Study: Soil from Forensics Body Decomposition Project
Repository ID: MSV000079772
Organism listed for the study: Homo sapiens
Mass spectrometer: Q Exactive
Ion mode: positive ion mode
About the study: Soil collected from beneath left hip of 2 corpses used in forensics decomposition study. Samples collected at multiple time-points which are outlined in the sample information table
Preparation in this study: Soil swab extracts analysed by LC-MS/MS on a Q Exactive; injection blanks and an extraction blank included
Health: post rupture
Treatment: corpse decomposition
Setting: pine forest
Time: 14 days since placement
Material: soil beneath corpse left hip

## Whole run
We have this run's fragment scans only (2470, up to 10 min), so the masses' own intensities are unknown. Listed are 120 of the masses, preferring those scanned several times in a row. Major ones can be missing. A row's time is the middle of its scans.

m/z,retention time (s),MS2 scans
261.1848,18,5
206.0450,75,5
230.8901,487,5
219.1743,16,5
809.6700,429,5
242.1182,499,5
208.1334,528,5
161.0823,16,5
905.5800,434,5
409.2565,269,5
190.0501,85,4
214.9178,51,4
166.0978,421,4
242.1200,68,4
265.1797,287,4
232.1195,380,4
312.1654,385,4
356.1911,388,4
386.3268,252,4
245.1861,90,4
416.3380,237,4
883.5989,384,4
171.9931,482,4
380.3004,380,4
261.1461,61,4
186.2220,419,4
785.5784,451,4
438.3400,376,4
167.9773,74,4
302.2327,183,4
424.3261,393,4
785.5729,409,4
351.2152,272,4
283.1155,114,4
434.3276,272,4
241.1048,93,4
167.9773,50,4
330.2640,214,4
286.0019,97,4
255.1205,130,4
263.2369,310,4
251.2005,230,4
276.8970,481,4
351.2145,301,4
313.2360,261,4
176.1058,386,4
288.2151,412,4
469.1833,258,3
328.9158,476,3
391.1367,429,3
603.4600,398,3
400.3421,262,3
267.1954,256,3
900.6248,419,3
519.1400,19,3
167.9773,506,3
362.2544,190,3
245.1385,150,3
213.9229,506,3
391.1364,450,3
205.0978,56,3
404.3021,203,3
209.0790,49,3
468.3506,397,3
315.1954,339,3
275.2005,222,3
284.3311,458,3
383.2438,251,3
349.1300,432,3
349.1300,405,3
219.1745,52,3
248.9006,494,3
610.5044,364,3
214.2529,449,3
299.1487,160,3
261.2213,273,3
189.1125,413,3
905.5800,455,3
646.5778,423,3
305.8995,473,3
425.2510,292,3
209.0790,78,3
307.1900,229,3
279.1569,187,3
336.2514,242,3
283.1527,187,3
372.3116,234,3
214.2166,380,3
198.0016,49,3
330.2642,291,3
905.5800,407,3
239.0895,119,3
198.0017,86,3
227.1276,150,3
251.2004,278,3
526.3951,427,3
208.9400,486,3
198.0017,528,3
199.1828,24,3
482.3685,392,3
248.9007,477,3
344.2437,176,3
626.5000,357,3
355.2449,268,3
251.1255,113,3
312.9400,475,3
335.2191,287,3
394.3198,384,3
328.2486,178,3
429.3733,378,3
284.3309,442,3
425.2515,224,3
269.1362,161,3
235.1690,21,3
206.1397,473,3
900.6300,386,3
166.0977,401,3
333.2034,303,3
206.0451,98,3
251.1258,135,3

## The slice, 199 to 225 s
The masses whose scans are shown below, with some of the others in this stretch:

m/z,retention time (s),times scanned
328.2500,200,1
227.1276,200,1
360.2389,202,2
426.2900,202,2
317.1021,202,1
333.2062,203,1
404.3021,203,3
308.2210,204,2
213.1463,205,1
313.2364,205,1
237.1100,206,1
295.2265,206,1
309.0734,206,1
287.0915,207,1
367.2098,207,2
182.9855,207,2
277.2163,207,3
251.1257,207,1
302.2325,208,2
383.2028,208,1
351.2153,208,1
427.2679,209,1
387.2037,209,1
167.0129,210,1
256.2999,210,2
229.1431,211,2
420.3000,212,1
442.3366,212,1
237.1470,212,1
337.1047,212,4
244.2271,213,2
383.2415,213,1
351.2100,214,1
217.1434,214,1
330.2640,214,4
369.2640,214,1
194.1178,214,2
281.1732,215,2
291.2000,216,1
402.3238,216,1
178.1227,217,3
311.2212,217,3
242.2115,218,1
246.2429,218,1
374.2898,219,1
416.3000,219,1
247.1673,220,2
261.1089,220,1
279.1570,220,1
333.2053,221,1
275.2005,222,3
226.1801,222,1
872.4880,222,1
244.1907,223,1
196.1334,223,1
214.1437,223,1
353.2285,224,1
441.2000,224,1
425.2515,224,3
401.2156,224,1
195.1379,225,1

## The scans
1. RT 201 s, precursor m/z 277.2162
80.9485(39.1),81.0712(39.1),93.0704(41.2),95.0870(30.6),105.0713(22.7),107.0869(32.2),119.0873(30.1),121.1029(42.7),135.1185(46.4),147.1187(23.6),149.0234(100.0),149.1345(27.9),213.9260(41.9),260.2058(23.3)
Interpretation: Small ions: 93.0704 C7H9+. No confident formula. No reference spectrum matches.

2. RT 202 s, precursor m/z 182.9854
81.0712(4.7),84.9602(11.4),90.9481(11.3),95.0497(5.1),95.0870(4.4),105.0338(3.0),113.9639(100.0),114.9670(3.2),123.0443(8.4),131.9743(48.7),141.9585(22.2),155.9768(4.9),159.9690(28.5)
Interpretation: Likely inorganic or metal-containing ion.

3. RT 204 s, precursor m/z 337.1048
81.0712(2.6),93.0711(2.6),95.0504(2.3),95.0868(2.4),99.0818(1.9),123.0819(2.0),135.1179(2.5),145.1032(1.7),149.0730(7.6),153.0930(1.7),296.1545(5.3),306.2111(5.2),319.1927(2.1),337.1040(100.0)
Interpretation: Ion formula probably C18H18NaO5+. A better scan would help confirm this.

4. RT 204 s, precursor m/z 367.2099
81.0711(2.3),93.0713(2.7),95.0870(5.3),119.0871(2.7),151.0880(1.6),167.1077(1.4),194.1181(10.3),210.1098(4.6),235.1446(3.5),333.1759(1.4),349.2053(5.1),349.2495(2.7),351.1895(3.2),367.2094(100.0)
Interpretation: Ion formula probably C20H31O6+. A better scan would help confirm this.

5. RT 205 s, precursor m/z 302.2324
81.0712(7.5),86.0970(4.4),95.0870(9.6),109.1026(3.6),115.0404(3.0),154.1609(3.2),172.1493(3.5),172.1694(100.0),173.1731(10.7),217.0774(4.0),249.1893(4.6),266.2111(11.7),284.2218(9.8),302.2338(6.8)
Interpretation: Ion formula probably C16H32NO4+. A better scan would help confirm this.
Peaks: 302.2338: C16H32NO4+ precursor; 284.2218: C16H30NO3+ (H2O lost); 266.2111: C16H28NO2+ (2 H2O lost); 172.1694: C10H22NO+ (C6H10O3 lost); 86.0970: C5H12N+

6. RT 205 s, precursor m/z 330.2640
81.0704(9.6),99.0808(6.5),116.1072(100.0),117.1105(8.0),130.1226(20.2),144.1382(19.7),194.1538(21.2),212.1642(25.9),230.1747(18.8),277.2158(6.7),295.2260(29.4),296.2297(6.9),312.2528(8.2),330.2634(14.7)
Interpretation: Composition C18H36NO4+; not identified further.
Peaks: 330.2634: C18H36NO4+ precursor; 312.2528: C18H34NO3+ (H2O lost); 295.2260: C18H31O3+ (H2O + NH3 lost); 277.2158: C18H29O2+ (2 H2O + NH3 lost); 230.1747: C12H24NO3+ (C6H12O lost); 212.1642: C12H22NO2+ (C6H14O2 lost); 144.1382: C8H18NO+ (C10H18O3 lost); 130.1226: C7H16NO+; 116.1072: C6H14NO+; 99.0808: C6H11O+; 81.0704: C6H9+

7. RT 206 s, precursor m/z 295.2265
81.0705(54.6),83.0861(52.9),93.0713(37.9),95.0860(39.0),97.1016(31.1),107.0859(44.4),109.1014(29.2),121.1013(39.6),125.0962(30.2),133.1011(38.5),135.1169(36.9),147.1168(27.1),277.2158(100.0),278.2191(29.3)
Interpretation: Composition C18H31O3+; not identified further.
Peaks: 277.2158: C18H29O2+ (H2O lost); 147.1168: C11H15+ (C7H16O3 lost); 125.0962: C8H13O+ (C10H18O2 lost); 109.1014: C8H13+ (C10H18O3 lost); 107.0859: C8H11+ (C10H20O3 lost); 97.1016: C7H13+ (C11H18O3 lost); 95.0860: C7H11+; 83.0861: C6H11+; 81.0705: C6H9+

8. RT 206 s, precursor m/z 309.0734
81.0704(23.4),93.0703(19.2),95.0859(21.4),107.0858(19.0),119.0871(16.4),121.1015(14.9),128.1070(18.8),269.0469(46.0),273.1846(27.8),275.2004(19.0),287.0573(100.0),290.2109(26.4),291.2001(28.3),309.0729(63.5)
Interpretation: Ion formula probably C16H14NaO5+.

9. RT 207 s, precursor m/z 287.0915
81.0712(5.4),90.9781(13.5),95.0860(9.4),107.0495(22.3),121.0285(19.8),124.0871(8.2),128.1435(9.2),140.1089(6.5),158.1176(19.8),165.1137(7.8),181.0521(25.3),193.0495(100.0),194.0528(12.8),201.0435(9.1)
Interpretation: No confident formula. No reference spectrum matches.

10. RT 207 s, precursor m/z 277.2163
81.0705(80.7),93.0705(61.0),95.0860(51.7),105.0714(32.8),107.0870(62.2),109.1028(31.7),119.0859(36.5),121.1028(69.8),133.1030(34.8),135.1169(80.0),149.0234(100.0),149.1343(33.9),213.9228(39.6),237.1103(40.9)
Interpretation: Small ions: 119.0859 C9H11+, 95.0860 C7H11+, 93.0705 C7H9+, 81.0705 C6H9+. No confident formula. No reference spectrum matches.

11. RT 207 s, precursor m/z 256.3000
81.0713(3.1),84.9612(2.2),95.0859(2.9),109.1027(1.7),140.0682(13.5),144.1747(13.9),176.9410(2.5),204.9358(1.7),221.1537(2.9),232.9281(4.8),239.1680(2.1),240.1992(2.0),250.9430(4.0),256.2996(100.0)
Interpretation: Ion formula probably C17H38N+. A better scan would help confirm this.

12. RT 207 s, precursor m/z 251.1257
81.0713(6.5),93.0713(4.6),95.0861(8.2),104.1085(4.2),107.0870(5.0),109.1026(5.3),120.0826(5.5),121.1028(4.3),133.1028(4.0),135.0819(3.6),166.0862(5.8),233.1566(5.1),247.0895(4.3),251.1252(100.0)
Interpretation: Small ions: 95.0861 C7H11+. No confident formula. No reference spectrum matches.

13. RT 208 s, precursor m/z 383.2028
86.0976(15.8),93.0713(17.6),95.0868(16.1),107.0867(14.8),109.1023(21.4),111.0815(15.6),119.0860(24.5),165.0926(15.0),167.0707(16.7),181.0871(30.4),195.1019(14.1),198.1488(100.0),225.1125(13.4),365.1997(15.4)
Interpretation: Small ions: 119.0860 C9H11+, 111.0815 C7H11O+, 109.1023 C8H13+, 107.0867 C8H11+, 95.0868 C7H11+, 86.0976 C5H12N+. No confident formula. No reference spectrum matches.

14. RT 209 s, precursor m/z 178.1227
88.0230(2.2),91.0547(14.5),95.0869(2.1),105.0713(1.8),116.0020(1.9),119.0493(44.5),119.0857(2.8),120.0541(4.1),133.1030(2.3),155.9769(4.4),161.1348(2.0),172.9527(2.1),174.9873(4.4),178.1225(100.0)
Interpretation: Composition C11H16NO+; not identified further.
Peaks: 178.1225: C11H16NO+ precursor; 119.0857: C9H11+ (C2H5NO lost); 119.0493: C8H7O+ (C3H9N lost); 91.0547: C7H7+ (C4H9NO lost)

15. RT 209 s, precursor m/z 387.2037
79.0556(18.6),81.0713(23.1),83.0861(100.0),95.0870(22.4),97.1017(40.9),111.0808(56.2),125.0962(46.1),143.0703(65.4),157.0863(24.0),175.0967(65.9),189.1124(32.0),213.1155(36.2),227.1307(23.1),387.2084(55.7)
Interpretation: Small ions: 97.1017 C7H13+, 83.0861 C6H11+. No confident formula. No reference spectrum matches.

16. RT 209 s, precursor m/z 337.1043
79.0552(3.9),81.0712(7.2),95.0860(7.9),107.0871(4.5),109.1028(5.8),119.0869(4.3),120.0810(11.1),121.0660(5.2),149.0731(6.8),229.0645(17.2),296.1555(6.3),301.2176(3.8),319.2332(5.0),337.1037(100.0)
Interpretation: Small ions: 121.0660 C8H9O+, 120.0810 C8H10N+, 95.0860 C7H11+, 79.0552 C6H7+. No confident formula. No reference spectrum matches.

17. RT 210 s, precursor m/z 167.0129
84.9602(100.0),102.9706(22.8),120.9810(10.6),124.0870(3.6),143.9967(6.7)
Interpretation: Likely inorganic or metal-containing ion.

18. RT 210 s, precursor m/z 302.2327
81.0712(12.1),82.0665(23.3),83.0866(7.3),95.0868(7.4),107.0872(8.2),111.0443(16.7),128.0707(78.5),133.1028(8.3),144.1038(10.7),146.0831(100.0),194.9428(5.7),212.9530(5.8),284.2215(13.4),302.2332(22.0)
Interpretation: Composition C16H32NO4+; not identified further. A better scan would help confirm this.

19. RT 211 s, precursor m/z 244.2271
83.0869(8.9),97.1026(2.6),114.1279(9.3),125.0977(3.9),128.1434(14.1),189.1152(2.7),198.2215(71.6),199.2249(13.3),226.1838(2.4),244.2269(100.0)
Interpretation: Composition C14H30NO2+; not identified further. A better scan would help confirm this.
Peaks: 244.2269: C14H30NO2+ precursor; 198.2215: C13H28N+ (CH2O2 lost); 128.1434: C8H18N+ (C6H12O2 lost); 114.1279: C7H16N+ (C7H14O2 lost)

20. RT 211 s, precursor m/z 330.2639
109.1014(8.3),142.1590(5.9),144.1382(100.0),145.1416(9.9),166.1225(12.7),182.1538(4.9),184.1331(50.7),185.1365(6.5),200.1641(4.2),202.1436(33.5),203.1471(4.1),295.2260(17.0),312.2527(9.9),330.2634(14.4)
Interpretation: Composition C18H36NO4+; not identified further.
Peaks: 330.2634: C18H36NO4+ precursor; 312.2527: C18H34NO3+ (H2O lost); 295.2260: C18H31O3+ (H2O + NH3 lost); 202.1436: C10H20NO3+ (C8H16O lost); 200.1641: C11H22NO2+ (C7H14O2 lost); 184.1331: C10H18NO2+ (C8H18O2 lost); 182.1538: C11H20NO+ (C7H16O3 lost); 166.1225: C10H16NO+; 144.1382: C8H18NO+ (C10H18O3 lost); 142.1590: C9H20N+ (C9H16O4 lost); 109.1014: C8H13+

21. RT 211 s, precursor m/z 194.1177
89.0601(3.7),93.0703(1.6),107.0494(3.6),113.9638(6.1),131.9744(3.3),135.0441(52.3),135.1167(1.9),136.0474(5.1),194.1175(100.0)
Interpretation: Composition C11H16NO2+; not identified further.
Peaks: 194.1175: C11H16NO2+ precursor; 135.0441: C8H7O2+ (C3H9N lost); 107.0494: C7H7O+ (C4H9NO lost)

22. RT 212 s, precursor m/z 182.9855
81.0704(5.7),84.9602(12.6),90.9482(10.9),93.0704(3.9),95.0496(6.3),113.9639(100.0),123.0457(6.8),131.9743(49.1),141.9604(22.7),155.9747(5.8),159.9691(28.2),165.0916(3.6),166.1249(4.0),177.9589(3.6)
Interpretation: Likely inorganic or metal-containing ion.

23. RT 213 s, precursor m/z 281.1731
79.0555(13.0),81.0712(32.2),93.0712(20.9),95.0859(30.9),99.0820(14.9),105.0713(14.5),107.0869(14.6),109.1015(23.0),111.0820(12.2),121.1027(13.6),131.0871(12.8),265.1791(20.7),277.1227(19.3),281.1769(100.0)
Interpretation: Ion formula probably C16H25O4+. The call may need more than this one scan.

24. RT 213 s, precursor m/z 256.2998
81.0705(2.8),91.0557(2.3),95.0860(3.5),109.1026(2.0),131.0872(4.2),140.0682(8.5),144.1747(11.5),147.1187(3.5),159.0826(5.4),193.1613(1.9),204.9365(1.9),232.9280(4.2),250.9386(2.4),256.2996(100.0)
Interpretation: Ion formula probably C17H38N+. A better scan would help confirm this.

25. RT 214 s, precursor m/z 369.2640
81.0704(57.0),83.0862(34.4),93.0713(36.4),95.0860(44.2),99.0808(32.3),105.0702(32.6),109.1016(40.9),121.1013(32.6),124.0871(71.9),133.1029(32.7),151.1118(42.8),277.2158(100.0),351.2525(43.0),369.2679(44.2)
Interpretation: Ion formula probably C21H37O5+.
Peaks: 369.2679: C21H37O5+ precursor; 351.2525: C21H35O4+ (H2O lost); 277.2158: C18H29O2+ (C3H8O3 lost); 151.1118: C10H15O+; 109.1016: C8H13+; 105.0702: C8H9+; 99.0808: C6H11O+; 95.0860: C7H11+; 83.0862: C6H11+; 81.0704: C6H9+

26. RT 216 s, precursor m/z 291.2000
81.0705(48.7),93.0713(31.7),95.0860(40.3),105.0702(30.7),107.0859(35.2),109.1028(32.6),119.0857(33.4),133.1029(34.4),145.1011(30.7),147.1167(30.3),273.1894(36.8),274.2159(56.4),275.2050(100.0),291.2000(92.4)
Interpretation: Precursor loses H2O to 273.1894. Small ions: 81.0705 C6H9+. No confident formula. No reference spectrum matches.

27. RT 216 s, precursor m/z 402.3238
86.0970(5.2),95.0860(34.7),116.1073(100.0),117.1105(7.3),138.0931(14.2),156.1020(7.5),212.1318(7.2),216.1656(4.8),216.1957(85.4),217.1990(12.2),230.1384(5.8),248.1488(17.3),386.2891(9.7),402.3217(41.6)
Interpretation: Small ions: 95.0860 C7H11+, 86.0970 C5H12N+. Ranked ion formulas (unconfirmed): C22H44NO5+ 0.38. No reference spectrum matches.

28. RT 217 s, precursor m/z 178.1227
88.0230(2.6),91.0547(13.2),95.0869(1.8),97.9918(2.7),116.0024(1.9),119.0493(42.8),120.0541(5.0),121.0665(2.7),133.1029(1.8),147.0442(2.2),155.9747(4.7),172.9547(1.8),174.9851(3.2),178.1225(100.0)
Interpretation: Composition C11H16NO+; not identified further.
Peaks: 178.1225: C11H16NO+ precursor; 119.0493: C8H7O+ (C3H9N lost); 91.0547: C7H7+ (C4H9NO lost)

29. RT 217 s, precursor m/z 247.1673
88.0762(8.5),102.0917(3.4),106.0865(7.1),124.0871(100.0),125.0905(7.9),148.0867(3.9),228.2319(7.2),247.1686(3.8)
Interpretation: Composition C14H24NaO2+; not identified further. Another ion of the same compound would help confirm this.

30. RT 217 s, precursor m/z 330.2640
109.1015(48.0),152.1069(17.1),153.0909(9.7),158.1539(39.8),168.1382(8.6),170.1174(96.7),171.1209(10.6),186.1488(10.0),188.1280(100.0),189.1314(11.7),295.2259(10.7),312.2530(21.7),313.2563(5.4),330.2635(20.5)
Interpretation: Ion C18H36NO4+, likely [M+H]+ of C18H35NO4; structure open.
Peaks: 330.2635: C18H36NO4+ precursor; 312.2530: C18H34NO3+ (H2O lost); 295.2259: C18H31O3+ (H2O + NH3 lost); 188.1280: C9H18NO3+ (C9H18O lost); 186.1488: C10H20NO2+ (C8H16O2 lost); 170.1174: C9H16NO2+ (C9H20O2 lost); 168.1382: C10H18NO+ (C8H18O3 lost); 158.1539: C9H20NO+ (C9H16O3 lost); 153.0909: C9H13O2+; 152.1069: C9H14NO+; 109.1015: C8H13+

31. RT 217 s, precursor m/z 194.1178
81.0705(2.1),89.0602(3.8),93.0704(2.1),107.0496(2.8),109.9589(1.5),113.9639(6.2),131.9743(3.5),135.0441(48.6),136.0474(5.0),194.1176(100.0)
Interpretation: Composition C11H16NO2+; not identified further.
Peaks: 194.1176: C11H16NO2+ precursor; 135.0441: C8H7O2+ (C3H9N lost); 107.0496: C7H7O+ (C4H9NO lost); 93.0704: C7H9+ (C4H7NO2 lost); 81.0705: C6H9+ (C5H7NO2 lost)

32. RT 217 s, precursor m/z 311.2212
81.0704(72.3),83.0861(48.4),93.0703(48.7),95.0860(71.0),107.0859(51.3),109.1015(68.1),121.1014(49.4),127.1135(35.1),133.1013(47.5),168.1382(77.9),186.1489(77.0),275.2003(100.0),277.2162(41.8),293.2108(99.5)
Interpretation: Composition C18H31O4+; not identified further.
Peaks: 293.2108: C18H29O3+ (H2O lost); 275.2003: C18H27O2+ (2 H2O lost); 109.1015: C8H13+; 107.0859: C8H11+; 95.0860: C7H11+; 93.0703: C7H9+; 83.0861: C6H11+; 81.0704: C6H9+

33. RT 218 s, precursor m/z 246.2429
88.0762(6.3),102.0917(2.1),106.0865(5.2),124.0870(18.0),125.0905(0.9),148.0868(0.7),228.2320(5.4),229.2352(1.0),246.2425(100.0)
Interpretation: Composition C14H32NO2+; not identified further. Likely class: Fatty Acyls.
Peaks: 246.2425: C14H32NO2+ precursor; 228.2320: C14H30NO+ (H2O lost)

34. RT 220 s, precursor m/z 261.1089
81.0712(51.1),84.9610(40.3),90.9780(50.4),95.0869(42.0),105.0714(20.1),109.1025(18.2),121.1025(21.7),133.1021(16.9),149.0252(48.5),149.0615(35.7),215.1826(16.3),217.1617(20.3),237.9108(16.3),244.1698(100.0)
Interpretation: No confident formula. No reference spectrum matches.

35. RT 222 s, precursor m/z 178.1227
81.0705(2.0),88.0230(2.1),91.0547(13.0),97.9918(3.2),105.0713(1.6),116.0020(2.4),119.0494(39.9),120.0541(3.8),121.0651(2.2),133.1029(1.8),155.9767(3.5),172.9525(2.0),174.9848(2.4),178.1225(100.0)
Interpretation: Composition C11H16NO+; not identified further.
Peaks: 178.1225: C11H16NO+ precursor; 121.0651: C8H9O+ (C3H7N lost); 119.0494: C8H7O+ (C3H9N lost); 91.0547: C7H7+ (C4H9NO lost); 81.0705: C6H9+ (C5H7NO lost)

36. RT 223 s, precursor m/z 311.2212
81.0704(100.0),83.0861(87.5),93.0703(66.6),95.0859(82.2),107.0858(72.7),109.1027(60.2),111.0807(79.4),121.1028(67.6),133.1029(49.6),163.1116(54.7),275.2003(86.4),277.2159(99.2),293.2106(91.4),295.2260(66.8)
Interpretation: Composition C18H31O4+; not identified further.
Peaks: 293.2106: C18H29O3+ (H2O lost); 275.2003: C18H27O2+ (2 H2O lost); 163.1116: C11H15O+ (C7H16O3 lost); 111.0807: C7H11O+; 107.0858: C8H11+; 95.0859: C7H11+; 93.0703: C7H9+; 83.0861: C6H11+; 81.0704: C6H9+

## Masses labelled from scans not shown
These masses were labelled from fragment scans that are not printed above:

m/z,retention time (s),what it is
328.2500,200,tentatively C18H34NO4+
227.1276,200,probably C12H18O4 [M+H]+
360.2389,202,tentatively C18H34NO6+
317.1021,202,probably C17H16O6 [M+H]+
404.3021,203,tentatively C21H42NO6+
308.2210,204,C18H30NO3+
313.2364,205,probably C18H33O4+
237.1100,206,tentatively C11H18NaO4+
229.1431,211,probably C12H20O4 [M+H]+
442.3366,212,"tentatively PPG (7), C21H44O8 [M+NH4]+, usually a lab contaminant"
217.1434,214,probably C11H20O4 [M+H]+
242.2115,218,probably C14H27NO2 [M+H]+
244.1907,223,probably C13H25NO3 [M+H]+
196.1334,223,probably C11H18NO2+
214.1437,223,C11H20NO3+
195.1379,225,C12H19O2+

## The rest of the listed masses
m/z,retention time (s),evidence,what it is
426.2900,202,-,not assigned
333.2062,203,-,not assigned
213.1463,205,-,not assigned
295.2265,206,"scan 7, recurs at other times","C18H31O3+ (perhaps background, or a peak's tail)"
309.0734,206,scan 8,tentatively C16H14NaO5+
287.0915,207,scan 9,not assigned
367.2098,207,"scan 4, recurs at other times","tentatively C20H31O6+ (perhaps background, or a peak's tail)"
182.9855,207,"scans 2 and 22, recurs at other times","probably an inorganic or metal-containing ion (perhaps background, or a peak's tail)"
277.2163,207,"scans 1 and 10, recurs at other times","not assigned (perhaps background, or a peak's tail)"
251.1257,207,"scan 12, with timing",probably [M+Na]+ of the molecule that gives 229.1431 (C12H20O4)
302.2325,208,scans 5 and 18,tentatively C16H32NO4+
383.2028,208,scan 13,not assigned
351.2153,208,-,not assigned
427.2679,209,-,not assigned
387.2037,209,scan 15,not assigned
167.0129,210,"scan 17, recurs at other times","probably an inorganic or metal-containing ion (perhaps background, or a peak's tail)"
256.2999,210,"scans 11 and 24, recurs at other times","tentatively C17H38N+ (perhaps background, or a peak's tail)"
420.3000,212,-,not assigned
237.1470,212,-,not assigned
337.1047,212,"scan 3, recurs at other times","tentatively C18H18NaO5+ (perhaps background, or a peak's tail)"
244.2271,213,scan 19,probably C14H30NO2+
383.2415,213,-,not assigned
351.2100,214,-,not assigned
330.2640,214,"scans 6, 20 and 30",probably C18H35NO4 [M+H]+
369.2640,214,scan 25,tentatively C21H37O5+
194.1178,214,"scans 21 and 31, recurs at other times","C11H16NO2+ (perhaps background, or a peak's tail)"
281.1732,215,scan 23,tentatively C16H25O4+
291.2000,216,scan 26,not assigned
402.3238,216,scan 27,not assigned
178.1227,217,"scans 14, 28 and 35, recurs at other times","C11H16NO+ (perhaps background, or a peak's tail)"
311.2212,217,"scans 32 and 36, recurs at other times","C18H31O4+ (perhaps background, or a peak's tail)"
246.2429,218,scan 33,C14H32NO2+
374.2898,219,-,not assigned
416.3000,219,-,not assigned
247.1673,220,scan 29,probably C14H24NaO2+
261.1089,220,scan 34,not assigned
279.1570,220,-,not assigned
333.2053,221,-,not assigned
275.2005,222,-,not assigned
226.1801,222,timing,probably [M+H-H2O]+ of the molecule that gives 244.1907 (C13H25NO3)
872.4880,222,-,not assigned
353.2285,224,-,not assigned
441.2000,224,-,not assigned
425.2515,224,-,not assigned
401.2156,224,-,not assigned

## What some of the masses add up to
- At 211 s, 2 masses probably come from one molecule, C12H20O4: 229.1431 [M+H]+ and 251.1257 [M+Na]+.
- At 223 s, 2 masses probably come from one molecule, C13H25NO3: 244.1907 [M+H]+ and 226.1801 [M+H-H2O]+.